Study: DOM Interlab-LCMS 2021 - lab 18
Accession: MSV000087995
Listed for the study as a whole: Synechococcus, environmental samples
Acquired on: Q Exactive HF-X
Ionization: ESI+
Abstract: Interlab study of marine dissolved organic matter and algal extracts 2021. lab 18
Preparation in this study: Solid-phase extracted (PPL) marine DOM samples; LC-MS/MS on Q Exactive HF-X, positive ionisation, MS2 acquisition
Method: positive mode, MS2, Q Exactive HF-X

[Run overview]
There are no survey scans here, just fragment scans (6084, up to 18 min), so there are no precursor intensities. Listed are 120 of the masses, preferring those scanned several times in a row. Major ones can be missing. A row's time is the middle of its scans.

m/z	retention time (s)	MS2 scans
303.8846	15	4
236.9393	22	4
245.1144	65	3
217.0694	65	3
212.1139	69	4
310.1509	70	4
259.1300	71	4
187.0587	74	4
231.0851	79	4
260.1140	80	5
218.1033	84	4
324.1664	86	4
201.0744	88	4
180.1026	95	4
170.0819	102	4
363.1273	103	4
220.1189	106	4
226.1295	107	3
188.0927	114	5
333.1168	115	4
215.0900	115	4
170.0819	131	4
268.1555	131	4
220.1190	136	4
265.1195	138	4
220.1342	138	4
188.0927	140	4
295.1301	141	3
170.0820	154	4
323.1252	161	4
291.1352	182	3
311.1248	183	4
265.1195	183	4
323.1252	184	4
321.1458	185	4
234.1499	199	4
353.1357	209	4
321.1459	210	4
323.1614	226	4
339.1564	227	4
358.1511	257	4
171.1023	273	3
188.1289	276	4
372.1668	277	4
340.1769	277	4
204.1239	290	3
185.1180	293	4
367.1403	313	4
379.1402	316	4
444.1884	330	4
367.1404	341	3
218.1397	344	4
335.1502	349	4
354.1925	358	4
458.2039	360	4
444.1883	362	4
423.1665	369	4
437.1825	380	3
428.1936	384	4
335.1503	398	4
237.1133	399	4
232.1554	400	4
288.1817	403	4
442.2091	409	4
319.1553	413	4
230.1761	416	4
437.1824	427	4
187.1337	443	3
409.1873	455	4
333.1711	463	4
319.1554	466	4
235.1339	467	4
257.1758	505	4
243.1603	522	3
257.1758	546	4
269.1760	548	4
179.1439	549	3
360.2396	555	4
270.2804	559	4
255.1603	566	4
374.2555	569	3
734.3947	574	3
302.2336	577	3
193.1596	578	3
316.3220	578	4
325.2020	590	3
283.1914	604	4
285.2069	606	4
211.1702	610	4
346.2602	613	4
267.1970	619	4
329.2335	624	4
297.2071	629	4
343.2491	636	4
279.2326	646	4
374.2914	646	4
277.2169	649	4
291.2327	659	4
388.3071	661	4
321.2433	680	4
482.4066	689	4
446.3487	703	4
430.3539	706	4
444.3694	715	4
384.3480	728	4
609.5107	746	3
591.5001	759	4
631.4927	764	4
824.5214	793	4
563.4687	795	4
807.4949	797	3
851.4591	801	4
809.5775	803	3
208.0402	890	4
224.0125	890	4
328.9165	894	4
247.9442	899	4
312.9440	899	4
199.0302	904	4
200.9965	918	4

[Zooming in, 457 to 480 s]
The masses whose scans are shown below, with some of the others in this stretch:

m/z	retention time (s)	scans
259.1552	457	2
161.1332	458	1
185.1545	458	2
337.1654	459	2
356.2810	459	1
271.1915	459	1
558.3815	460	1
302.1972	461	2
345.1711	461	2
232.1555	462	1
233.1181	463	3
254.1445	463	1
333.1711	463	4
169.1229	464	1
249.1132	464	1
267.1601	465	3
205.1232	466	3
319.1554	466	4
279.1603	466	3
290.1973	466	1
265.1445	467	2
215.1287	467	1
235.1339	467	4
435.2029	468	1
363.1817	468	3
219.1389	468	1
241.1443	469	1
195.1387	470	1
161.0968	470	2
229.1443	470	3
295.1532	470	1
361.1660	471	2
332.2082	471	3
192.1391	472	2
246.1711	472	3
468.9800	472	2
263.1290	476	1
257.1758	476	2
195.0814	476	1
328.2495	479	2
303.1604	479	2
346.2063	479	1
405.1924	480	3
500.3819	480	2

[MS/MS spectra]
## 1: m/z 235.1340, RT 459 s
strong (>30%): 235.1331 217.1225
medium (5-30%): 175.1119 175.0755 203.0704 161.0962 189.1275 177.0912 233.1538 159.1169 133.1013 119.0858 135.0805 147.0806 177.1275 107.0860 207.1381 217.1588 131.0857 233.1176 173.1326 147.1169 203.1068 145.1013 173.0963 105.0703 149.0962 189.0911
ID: The ion is C14H19O3+.
Annotated peaks:
  105.0703 C8H9+
  107.0860 C8H11+
  119.0858 C9H11+
  131.0857 C10H11+
  133.1013 C10H13+
  135.0805 C9H11O+
  145.1013 C11H13+ (C3H6O3 lost)
  147.0806 C10H11O+ (C4H8O2 lost)
  147.1169 C11H15+ (C3H4O3 lost)
  149.0962 C10H13O+ (C4H6O2 lost)
  159.1169 C12H15+ (C2H4O3 lost)
  161.0962 C11H13O+ (C3H6O2 lost)
  173.0963 C12H13O+ (C2H6O2 lost)
  173.1326 C13H17+ (CH2O3 lost)
  175.0755 C11H11O2+ (C3H8O lost)
  175.1119 C12H15O+ (C2H4O2 lost)
  177.0912 C11H13O2+ (C3H6O lost)
  177.1275 C12H17O+ (C2H2O2 lost)
  189.0911 C12H13O2+ (C2H6O lost)
  189.1275 C13H17O+ (CH2O2 lost)
  203.1068 C13H15O2+ (CH4O lost)
  207.1381 C13H19O2+ (CO lost)
  217.1225 C14H17O2+ (H2O lost)
  235.1331 precursor

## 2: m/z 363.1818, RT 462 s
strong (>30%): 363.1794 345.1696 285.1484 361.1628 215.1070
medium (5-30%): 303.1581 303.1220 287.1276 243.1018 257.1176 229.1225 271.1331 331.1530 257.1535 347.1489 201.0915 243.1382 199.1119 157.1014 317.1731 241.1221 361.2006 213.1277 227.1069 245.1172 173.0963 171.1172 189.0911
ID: C20H27O6+; most likely C20H26O6 as [M+H]+. No structure assigned.
Annotated peaks:
  157.1014 C12H13+
  171.1172 C13H15+
  173.0963 C12H13O+
  189.0911 C12H13O2+
  199.1119 C14H15O+
  201.0915 C13H13O2+
  213.1277 C15H17O+
  215.1070 C14H15O2+
  227.1069 C15H15O2+
  229.1225 C15H17O2+
  241.1221 C16H17O2+
  243.1018 C15H15O3+
  243.1382 C16H19O2+
  245.1172 C15H17O3+
  257.1176 C16H17O3+
  257.1535 C17H21O2+
  271.1331 C17H19O3+ (C3H8O3 lost)
  285.1484 C18H21O3+ (C2H6O3 lost)
  287.1276 C17H19O4+ (C3H8O2 lost)
  345.1696 C20H25O5+ (H2O lost)
  347.1489 C19H23O6+ (CH4 lost)
  363.1794 precursor

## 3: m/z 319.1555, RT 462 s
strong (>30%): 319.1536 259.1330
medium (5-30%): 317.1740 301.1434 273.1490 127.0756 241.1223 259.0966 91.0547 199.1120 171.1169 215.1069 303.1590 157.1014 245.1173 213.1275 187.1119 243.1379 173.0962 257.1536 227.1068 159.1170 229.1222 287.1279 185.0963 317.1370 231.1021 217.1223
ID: C18H23O5+; most likely C18H22O5 as [M+H]+. No structure assigned.
Annotated peaks:
  91.0547 C7H7+
  127.0756 C7H11O2+
  157.1014 C12H13+
  159.1170 C12H15+
  171.1169 C13H15+
  173.0962 C12H13O+
  185.0963 C13H13O+
  187.1119 C13H15O+
  199.1120 C14H15O+
  213.1275 C15H17O+
  215.1069 C14H15O2+
  217.1223 C14H17O2+
  227.1068 C15H15O2+ (C3H8O3 lost)
  229.1222 C15H17O2+ (C3H6O3 lost)
  231.1021 C14H15O3+ (C4H8O2 lost)
  241.1223 C16H17O2+ (C2H6O3 lost)
  243.1379 C16H19O2+ (C2H4O3 lost)
  245.1173 C15H17O3+ (C3H6O2 lost)
  257.1536 C17H21O2+ (CH2O3 lost)
  259.0966 C15H15O4+ (C3H8O lost)
  259.1330 C16H19O3+ (C2H4O2 lost)
  273.1490 C17H21O3+ (CH2O2 lost)
  287.1279 C17H19O4+ (CH4O lost)
  301.1434 C18H21O4+ (H2O lost)
  319.1536 precursor

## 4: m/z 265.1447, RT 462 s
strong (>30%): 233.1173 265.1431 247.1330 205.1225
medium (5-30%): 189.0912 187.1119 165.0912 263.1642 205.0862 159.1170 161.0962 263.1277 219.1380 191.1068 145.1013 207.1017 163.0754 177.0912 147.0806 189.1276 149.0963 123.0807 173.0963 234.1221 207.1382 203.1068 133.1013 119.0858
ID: The ion is C15H21O4+.
Annotated peaks:
  119.0858 C9H11+
  123.0807 C8H11O+
  133.1013 C10H13+
  145.1013 C11H13+
  147.0806 C10H11O+
  149.0963 C10H13O+
  159.1170 C12H15+
  161.0962 C11H13O+
  163.0754 C10H11O2+
  165.0912 C10H13O2+
  173.0963 C12H13O+ (C3H8O3 lost)
  177.0912 C11H13O2+ (C4H8O2 lost)
  187.1119 C13H15O+ (C2H6O3 lost)
  189.0912 C12H13O2+ (C3H8O2 lost)
  189.1276 C13H17O+ (C2H4O3 lost)
  191.1068 C12H15O2+ (C3H6O2 lost)
  203.1068 C13H15O2+ (C2H6O2 lost)
  205.0862 C12H13O3+ (C3H8O lost)
  205.1225 C13H17O2+ (C2H4O2 lost)
  207.1017 C12H15O3+ (C3H6O lost)
  207.1382 C13H19O2+ (C2H2O2 lost)
  219.1380 C14H19O2+ (CH2O2 lost)
  233.1173 C14H17O3+ (CH4O lost)
  247.1330 C15H19O3+ (H2O lost)
  265.1431 precursor

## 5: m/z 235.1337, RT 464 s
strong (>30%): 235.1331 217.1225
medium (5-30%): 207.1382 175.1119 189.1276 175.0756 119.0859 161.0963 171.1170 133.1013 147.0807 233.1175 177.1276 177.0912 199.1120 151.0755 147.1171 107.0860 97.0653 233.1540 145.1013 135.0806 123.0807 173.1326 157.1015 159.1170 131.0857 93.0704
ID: The ion is C14H19O3+.
Annotated peaks:
  93.0704 C7H9+
  97.0653 C6H9O+
  107.0860 C8H11+
  119.0859 C9H11+
  123.0807 C8H11O+
  131.0857 C10H11+
  133.1013 C10H13+
  135.0806 C9H11O+
  145.1013 C11H13+ (C3H6O3 lost)
  147.0807 C10H11O+ (C4H8O2 lost)
  147.1171 C11H15+ (C3H4O3 lost)
  151.0755 C9H11O2+ (C5H8O lost)
  157.1015 C12H13+ (C2H6O3 lost)
  159.1170 C12H15+ (C2H4O3 lost)
  161.0963 C11H13O+ (C3H6O2 lost)
  171.1170 C13H15+ (CH2O2 + H2O lost)
  173.1326 C13H17+ (CH2O3 lost)
  175.0756 C11H11O2+ (C3H8O lost)
  175.1119 C12H15O+ (C2H4O2 lost)
  177.0912 C11H13O2+ (C3H6O lost)
  177.1276 C12H17O+ (C2H2O2 lost)
  189.1276 C13H17O+ (CH2O2 lost)
  199.1120 C14H15O+ (2 H2O lost)
  207.1382 C13H19O2+ (CO lost)
  217.1225 C14H17O2+ (H2O lost)
  235.1331 precursor

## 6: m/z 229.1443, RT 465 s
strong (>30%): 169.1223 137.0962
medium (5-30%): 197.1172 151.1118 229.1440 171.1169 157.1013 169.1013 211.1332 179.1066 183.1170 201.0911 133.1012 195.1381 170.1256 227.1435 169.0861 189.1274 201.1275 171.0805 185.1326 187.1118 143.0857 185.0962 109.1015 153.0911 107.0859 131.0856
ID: The ion is C12H21O4+.
Annotated peaks:
  107.0859 C8H11+
  109.1015 C8H13+
  131.0856 C10H11+
  133.1012 C10H13+
  137.0962 C9H13O+ (C3H8O3 lost)
  143.0857 C11H11+
  151.1118 C10H15O+ (C2H6O3 lost)
  153.0911 C9H13O2+ (C3H8O2 lost)
  157.1013 C12H13+
  169.0861 C9H13O3+ (C3H8O lost)
  169.1223 C10H17O2+ (C2H4O2 lost)
  179.1066 C11H15O2+
  197.1172 C11H17O3+ (CH4O lost)
  211.1332 C12H19O3+ (H2O lost)
  229.1440 precursor

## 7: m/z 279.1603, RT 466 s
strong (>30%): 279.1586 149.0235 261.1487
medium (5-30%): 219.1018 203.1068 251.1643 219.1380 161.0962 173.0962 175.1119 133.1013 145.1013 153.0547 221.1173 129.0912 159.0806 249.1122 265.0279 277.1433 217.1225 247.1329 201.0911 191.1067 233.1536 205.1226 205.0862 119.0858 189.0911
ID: C16H23O4+; most likely C16H22O4 as [M+H]+. No structure assigned.
Annotated peaks:
  119.0858 C9H11+
  129.0912 C7H13O2+
  133.1013 C10H13+
  145.1013 C11H13+
  149.0235 C8H5O3+
  153.0547 C8H9O3+
  159.0806 C11H11O+
  161.0962 C11H13O+
  173.0962 C12H13O+
  175.1119 C12H15O+
  189.0911 C12H13O2+ (C4H10O2 lost)
  191.1067 C12H15O2+ (C4H8O2 lost)
  201.0911 C13H13O2+
  203.1068 C13H15O2+ (C3H8O2 lost)
  205.0862 C12H13O3+ (C4H10O lost)
  205.1226 C13H17O2+ (C3H6O2 lost)
  217.1225 C14H17O2+ (C2H6O2 lost)
  219.1018 C13H15O3+ (C3H8O lost)
  219.1380 C14H19O2+ (C2H4O2 lost)
  221.1173 C13H17O3+ (C3H6O lost)
  233.1536 C15H21O2+ (CH2O2 lost)
  247.1329 C15H19O3+ (CH4O lost)
  249.1122 C14H17O4+ (C2H6 lost)
  251.1643 C15H23O3+ (CO lost)
  261.1487 C16H21O3+ (H2O lost)
  279.1586 precursor

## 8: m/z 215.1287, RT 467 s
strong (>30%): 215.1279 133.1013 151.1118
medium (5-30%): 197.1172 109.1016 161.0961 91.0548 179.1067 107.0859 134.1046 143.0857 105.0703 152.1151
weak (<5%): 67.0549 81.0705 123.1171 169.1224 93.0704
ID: The ion is C11H19O4+.
Annotated peaks:
  67.0549 C5H7+
  81.0705 C6H9+
  91.0548 C7H7+
  93.0704 C7H9+
  105.0703 C8H9+
  107.0859 C8H11+
  109.1016 C8H13+
  123.1171 C9H15+ (C2H4O4 lost)
  133.1013 C10H13+
  143.0857 C11H11+
  151.1118 C10H15O+ (CH2O2 + H2O lost)
  161.0961 C11H13O+ (3 H2O lost)
  169.1224 C10H17O2+ (CH2O2 lost)
  179.1067 C11H15O2+ (2 H2O lost)
  197.1172 C11H17O3+ (H2O lost)
  215.1279 precursor

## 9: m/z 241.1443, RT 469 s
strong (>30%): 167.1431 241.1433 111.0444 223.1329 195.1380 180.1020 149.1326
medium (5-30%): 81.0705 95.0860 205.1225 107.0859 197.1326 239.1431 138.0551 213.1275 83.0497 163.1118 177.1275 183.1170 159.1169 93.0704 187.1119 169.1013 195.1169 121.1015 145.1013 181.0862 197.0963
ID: The ion is C13H21O4+.
Annotated peaks:
  81.0705 C6H9+
  83.0497 C5H7O+
  93.0704 C7H9+
  95.0860 C7H11+
  107.0859 C8H11+
  111.0444 C6H7O2+
  121.1015 C9H13+
  145.1013 C11H13+
  149.1326 C11H17+ (C2H4O4 lost)
  159.1169 C12H15+
  163.1118 C11H15O+ (C2H6O3 lost)
  167.1431 C11H19O+ (C2H2O3 lost)
  169.1013 C13H13+
  177.1275 C12H17O+ (CH2O2 + H2O lost)
  181.0862 C10H13O3+ (C3H8O lost)
  187.1119 C13H15O+ (3 H2O lost)
  195.1380 C12H19O2+ (CH2O2 lost)
  205.1225 C13H17O2+ (2 H2O lost)
  223.1329 C13H19O3+ (H2O lost)
  241.1433 precursor

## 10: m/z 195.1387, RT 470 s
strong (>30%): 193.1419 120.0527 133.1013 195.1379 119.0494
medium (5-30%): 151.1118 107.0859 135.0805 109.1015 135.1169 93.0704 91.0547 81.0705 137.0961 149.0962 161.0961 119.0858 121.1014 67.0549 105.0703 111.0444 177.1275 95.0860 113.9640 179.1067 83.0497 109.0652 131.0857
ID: C12H19O2+; most likely C12H18O2 as [M+H]+. No structure assigned.
Candidates for C12H18O2 [M+H]+, with the chance of each:
  C=C(C)C1CC=C(C)C(OC(C)=O)C1 (22%)
  (4-prop-1-en-2-ylcyclohexen-1-yl)methyl acetate, C=C(C)C1CC=C(COC(C)=O)CC1 (3%)
  something else (75%)
Annotated peaks:
  67.0549 C5H7+
  81.0705 C6H9+
  83.0497 C5H7O+
  91.0547 C7H7+
  93.0704 C7H9+
  95.0860 C7H11+
  105.0703 C8H9+ (C4H10O2 lost)
  107.0859 C8H11+ (C4H8O2 lost)
  109.0652 C7H9O+ (C5H10O lost)
  109.1015 C8H13+ (C4H6O2 lost)
  111.0444 C6H7O2+ (C6H12 lost)
  119.0858 C9H11+ (C3H8O2 lost)
  121.1014 C9H13+ (C3H6O2 lost)
  131.0857 C10H11+
  133.1013 C10H13+ (C2H6O2 lost)
  135.0805 C9H11O+ (C3H8O lost)
  135.1169 C10H15+ (C2H4O2 lost)
  137.0961 C9H13O+ (C3H6O lost)
  149.0962 C10H13O+ (C2H6O lost)
  151.1118 C10H15O+ (C2H4O lost)
  161.0961 C11H13O+
  177.1275 C12H17O+ (H2O lost)
  179.1067 C11H15O2+ (CH4 lost)
  195.1379 precursor

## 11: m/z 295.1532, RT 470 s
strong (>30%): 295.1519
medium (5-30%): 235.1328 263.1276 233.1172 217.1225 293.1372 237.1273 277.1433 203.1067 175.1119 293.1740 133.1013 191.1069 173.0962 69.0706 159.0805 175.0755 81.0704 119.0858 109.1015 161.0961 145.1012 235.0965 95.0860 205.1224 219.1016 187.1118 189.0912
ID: C14H24NaO5+; most likely C14H24O5 as [M+Na]+. No structure assigned. Another ion of the same compound would help confirm this.
Annotated peaks:
  69.0706 C5H9+
  81.0704 C6H9+
  95.0860 C7H11+
  109.1015 C8H13+
  119.0858 C9H11+
  133.1013 C10H13+
  145.1012 C11H13+
  159.0805 C11H11O+
  161.0961 C11H13O+
  173.0962 C12H13O+
  175.0755 C11H11O2+
  175.1119 C12H15O+
  187.1118 C13H15O+
  189.0912 C12H13O2+
  191.1069 C12H15O2+
  203.1067 C13H15O2+
  205.1224 C13H17O2+
  217.1225 C14H17O2+
  235.1328 C14H19O3+
  263.1276 C13H20NaO4+ (CH4O lost)
  277.1433 C14H22NaO4+ (H2O lost)
  295.1519 precursor

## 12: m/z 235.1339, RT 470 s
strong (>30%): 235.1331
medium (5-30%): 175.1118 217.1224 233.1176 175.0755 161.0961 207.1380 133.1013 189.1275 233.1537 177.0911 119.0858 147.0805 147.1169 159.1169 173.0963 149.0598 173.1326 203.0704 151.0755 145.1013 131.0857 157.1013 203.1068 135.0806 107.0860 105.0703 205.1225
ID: The ion is C14H19O3+.
Annotated peaks:
  105.0703 C8H9+
  107.0860 C8H11+
  119.0858 C9H11+
  131.0857 C10H11+
  133.1013 C10H13+
  135.0806 C9H11O+
  145.1013 C11H13+ (C3H6O3 lost)
  147.0805 C10H11O+ (C4H8O2 lost)
  147.1169 C11H15+ (C3H4O3 lost)
  149.0598 C9H9O2+ (C5H10O lost)
  151.0755 C9H11O2+ (C5H8O lost)
  157.1013 C12H13+ (C2H6O3 lost)
  159.1169 C12H15+ (C2H4O3 lost)
  161.0961 C11H13O+ (C3H6O2 lost)
  173.0963 C12H13O+ (C2H6O2 lost)
  173.1326 C13H17+ (CH2O3 lost)
  175.0755 C11H11O2+ (C3H8O lost)
  175.1118 C12H15O+ (C2H4O2 lost)
  177.0911 C11H13O2+ (C3H6O lost)
  189.1275 C13H17O+ (CH2O2 lost)
  203.1068 C13H15O2+ (CH4O lost)
  205.1225 C13H17O2+ (CH2O lost)
  207.1380 C13H19O2+ (CO lost)
  217.1224 C14H17O2+ (H2O lost)
  235.1331 precursor

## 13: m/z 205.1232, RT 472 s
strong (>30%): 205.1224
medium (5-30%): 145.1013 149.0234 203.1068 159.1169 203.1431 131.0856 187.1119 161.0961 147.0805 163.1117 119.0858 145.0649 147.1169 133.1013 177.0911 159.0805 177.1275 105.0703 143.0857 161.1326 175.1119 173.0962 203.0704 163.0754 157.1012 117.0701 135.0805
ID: The ion is C13H17O2+.
Annotated peaks:
  105.0703 C8H9+
  117.0701 C9H9+ (C4H8O2 lost)
  119.0858 C9H11+ (C4H6O2 lost)
  131.0856 C10H11+ (C3H6O2 lost)
  133.1013 C10H13+ (C3H4O2 lost)
  135.0805 C9H11O+ (C4H6O lost)
  143.0857 C11H11+ (C2H6O2 lost)
  145.0649 C10H9O+ (C3H8O lost)
  145.1013 C11H13+ (C2H4O2 lost)
  147.0805 C10H11O+ (C3H6O lost)
  147.1169 C11H15+ (C2H2O2 lost)
  157.1012 C12H13+ (CH4O2 lost)
  159.0805 C11H11O+ (C2H6O lost)
  159.1169 C12H15+ (CH2O2 lost)
  161.0961 C11H13O+ (C2H4O lost)
  161.1326 C12H17+ (CO2 lost)
  163.0754 C10H11O2+ (C3H6 lost)
  163.1117 C11H15O+ (C2H2O lost)
  173.0962 C12H13O+ (CH4O lost)
  175.1119 C12H15O+ (CH2O lost)
  177.0911 C11H13O2+ (C2H4 lost)
  177.1275 C12H17O+ (CO lost)
  187.1119 C13H15O+ (H2O lost)
  205.1224 precursor

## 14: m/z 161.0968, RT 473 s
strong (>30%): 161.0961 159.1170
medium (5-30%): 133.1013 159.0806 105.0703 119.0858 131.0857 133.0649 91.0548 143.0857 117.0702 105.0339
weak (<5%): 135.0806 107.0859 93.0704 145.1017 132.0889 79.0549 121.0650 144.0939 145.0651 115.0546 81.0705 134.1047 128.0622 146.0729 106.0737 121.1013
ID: The ion is C11H13O+.
Annotated peaks:
  79.0549 C6H7+ (C5H6O lost)
  81.0705 C6H9+ (C5H4O lost)
  91.0548 C7H7+ (C4H6O lost)
  93.0704 C7H9+ (C4H4O lost)
  105.0339 C7H5O+ (C4H8 lost)
  105.0703 C8H9+ (C3H4O lost)
  107.0859 C8H11+ (C3H2O lost)
  115.0546 C9H7+ (C2H6O lost)
  117.0702 C9H9+ (C2H4O lost)
  119.0858 C9H11+ (C2H2O lost)
  121.0650 C8H9O+ (C3H4 lost)
  131.0857 C10H11+ (CH2O lost)
  133.0649 C9H9O+ (C2H4 lost)
  133.1013 C10H13+ (CO lost)
  135.0806 C9H11O+ (C2H2 lost)
  143.0857 C11H11+ (H2O lost)
  145.0651 C10H9O+ (CH4 lost)
  161.0961 precursor

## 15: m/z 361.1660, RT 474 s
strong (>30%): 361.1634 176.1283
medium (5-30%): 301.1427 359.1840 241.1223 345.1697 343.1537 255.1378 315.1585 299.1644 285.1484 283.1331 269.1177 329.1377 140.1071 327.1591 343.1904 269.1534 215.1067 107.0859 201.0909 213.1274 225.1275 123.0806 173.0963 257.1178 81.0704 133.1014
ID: Losses from the precursor: C6H10O4 to 215.1067. By mass alone: 133.1014 C10H13+, 107.0859 C8H11+, 81.0704 C6H9+. No confident formula. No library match.

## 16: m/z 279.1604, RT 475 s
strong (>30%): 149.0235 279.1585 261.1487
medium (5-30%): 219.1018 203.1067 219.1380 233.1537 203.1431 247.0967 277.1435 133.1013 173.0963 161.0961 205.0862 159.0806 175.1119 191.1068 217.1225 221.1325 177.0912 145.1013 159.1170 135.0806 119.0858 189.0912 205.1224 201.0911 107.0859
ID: C16H23O4+; most likely C16H22O4 as [M+H]+. No structure assigned.
Candidates for C16H22O4 [M+H]+, with the chance of each:
  Dibutyl phthalate, CCCCOC(=O)c1ccccc1C(=O)OCCCC (16%)
  CC(=O)OCc1c(C)c(C)c(C)c(COC(C)=O)c1C (3%)
  something else (81%)
Annotated peaks:
  107.0859 C8H11+
  119.0858 C9H11+
  133.1013 C10H13+
  135.0806 C9H11O+
  145.1013 C11H13+
  149.0235 C8H5O3+
  159.0806 C11H11O+
  159.1170 C12H15+
  161.0961 C11H13O+
  173.0963 C12H13O+
  175.1119 C12H15O+
  177.0912 C11H13O2+
  189.0912 C12H13O2+ (C4H10O2 lost)
  191.1068 C12H15O2+ (C4H8O2 lost)
  201.0911 C13H13O2+
  203.1067 C13H15O2+ (C3H8O2 lost)
  203.1431 C14H19O+ (C2H4O3 lost)
  205.0862 C12H13O3+ (C4H10O lost)
  205.1224 C13H17O2+ (C3H6O2 lost)
  217.1225 C14H17O2+ (C2H6O2 lost)
  219.1018 C13H15O3+ (C3H8O lost)
  219.1380 C14H19O2+ (C2H4O2 lost)
  233.1537 C15H21O2+ (CH2O2 lost)
  261.1487 C16H21O3+ (H2O lost)
  279.1585 precursor

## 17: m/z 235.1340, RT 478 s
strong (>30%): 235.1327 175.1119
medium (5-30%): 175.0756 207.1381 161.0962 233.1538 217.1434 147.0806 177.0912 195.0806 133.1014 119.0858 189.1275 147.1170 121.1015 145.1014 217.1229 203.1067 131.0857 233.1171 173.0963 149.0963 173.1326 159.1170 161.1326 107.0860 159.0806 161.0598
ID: The ion is C14H19O3+.
Annotated peaks:
  107.0860 C8H11+
  119.0858 C9H11+
  121.1015 C9H13+
  131.0857 C10H11+
  133.1014 C10H13+
  145.1014 C11H13+ (C3H6O3 lost)
  147.0806 C10H11O+ (C4H8O2 lost)
  147.1170 C11H15+ (C3H4O3 lost)
  149.0963 C10H13O+ (C4H6O2 lost)
  159.0806 C11H11O+ (C3H8O2 lost)
  159.1170 C12H15+ (C2H4O3 lost)
  161.0598 C10H9O2+ (C4H10O lost)
  161.0962 C11H13O+ (C3H6O2 lost)
  161.1326 C12H17+ (C2H2O3 lost)
  173.0963 C12H13O+ (C2H6O2 lost)
  173.1326 C13H17+ (CH2O3 lost)
  175.0756 C11H11O2+ (C3H8O lost)
  175.1119 C12H15O+ (C2H4O2 lost)
  177.0912 C11H13O2+ (C3H6O lost)
  189.1275 C13H17O+ (CH2O2 lost)
  203.1067 C13H15O2+ (CH4O lost)
  207.1381 C13H19O2+ (CO lost)
  217.1229 C14H17O2+ (H2O lost)
  235.1327 precursor

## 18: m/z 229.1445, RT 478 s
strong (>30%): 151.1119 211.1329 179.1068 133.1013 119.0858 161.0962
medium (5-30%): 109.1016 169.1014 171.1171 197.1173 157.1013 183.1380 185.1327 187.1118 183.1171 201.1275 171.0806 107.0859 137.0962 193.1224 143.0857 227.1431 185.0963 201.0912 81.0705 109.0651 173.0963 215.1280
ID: The ion is C12H21O4+.
Annotated peaks:
  81.0705 C6H9+
  107.0859 C8H11+
  109.0651 C7H9O+
  109.1016 C8H13+
  119.0858 C9H11+
  133.1013 C10H13+
  137.0962 C9H13O+ (C3H8O3 lost)
  143.0857 C11H11+
  151.1119 C10H15O+ (C2H6O3 lost)
  157.1013 C12H13+
  161.0962 C11H13O+
  179.1068 C11H15O2+
  183.1380 C11H19O2+ (CH2O2 lost)
  193.1224 C12H17O2+ (2 H2O lost)
  197.1173 C11H17O3+ (CH4O lost)
  211.1329 C12H19O3+ (H2O lost)
  215.1280 C11H19O4+ (CH2 lost)

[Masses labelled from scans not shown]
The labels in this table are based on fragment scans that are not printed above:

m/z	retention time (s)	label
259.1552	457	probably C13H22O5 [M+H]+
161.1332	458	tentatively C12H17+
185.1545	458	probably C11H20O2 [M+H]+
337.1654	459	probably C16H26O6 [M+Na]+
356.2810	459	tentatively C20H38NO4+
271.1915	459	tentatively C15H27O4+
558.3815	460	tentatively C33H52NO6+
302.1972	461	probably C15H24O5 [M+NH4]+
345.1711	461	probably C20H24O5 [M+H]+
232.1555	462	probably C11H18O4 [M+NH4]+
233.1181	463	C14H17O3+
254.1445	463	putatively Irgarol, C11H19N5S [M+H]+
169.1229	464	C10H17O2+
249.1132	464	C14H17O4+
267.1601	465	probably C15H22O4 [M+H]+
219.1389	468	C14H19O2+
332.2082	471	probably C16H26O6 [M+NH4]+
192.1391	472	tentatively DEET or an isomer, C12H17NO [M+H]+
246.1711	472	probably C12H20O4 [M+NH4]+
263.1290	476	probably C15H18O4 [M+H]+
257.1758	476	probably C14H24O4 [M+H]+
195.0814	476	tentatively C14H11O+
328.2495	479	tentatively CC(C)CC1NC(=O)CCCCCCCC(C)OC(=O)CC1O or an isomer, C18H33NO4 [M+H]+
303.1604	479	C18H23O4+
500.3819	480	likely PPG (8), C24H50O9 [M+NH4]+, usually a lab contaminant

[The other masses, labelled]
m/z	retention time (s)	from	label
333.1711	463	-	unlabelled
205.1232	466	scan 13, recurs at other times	C13H17O2+ (perhaps background, or a peak's tail)
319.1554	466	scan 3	probably C18H22O5 [M+H]+
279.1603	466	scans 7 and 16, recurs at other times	probably C16H22O4 [M+H]+ (perhaps background, or a peak's tail)
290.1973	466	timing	probably [M+NH4]+ of the molecule that gives 295.1532 (C14H24O5)
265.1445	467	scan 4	C15H21O4+
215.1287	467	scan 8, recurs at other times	C11H19O4+ (perhaps background, or a peak's tail)
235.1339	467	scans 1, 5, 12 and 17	C14H19O3+
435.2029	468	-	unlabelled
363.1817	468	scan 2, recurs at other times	probably C20H26O6 [M+H]+ (perhaps background, or a peak's tail)
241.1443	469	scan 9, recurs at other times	C13H21O4+ (perhaps background, or a peak's tail)
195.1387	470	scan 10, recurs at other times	probably C12H18O2 [M+H]+ (perhaps background, or a peak's tail)
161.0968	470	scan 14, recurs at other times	C11H13O+ (perhaps background, or a peak's tail)
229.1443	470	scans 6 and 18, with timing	probably [M+H]+ of the molecule that gives 246.1711 (C12H20O4)
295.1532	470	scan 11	probably C14H24O5 [M+Na]+
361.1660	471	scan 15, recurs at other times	unlabelled (perhaps background, or a peak's tail)
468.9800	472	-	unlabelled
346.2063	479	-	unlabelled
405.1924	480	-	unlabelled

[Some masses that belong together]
- At 470 s, 2 masses probably come from one molecule, C14H24O5: 295.1532 [M+Na]+ and 290.1973 [M+NH4]+.
- At 472 s, 2 masses probably come from one molecule, C12H20O4: 246.1711 [M+NH4]+ and 229.1443 [M+H]+.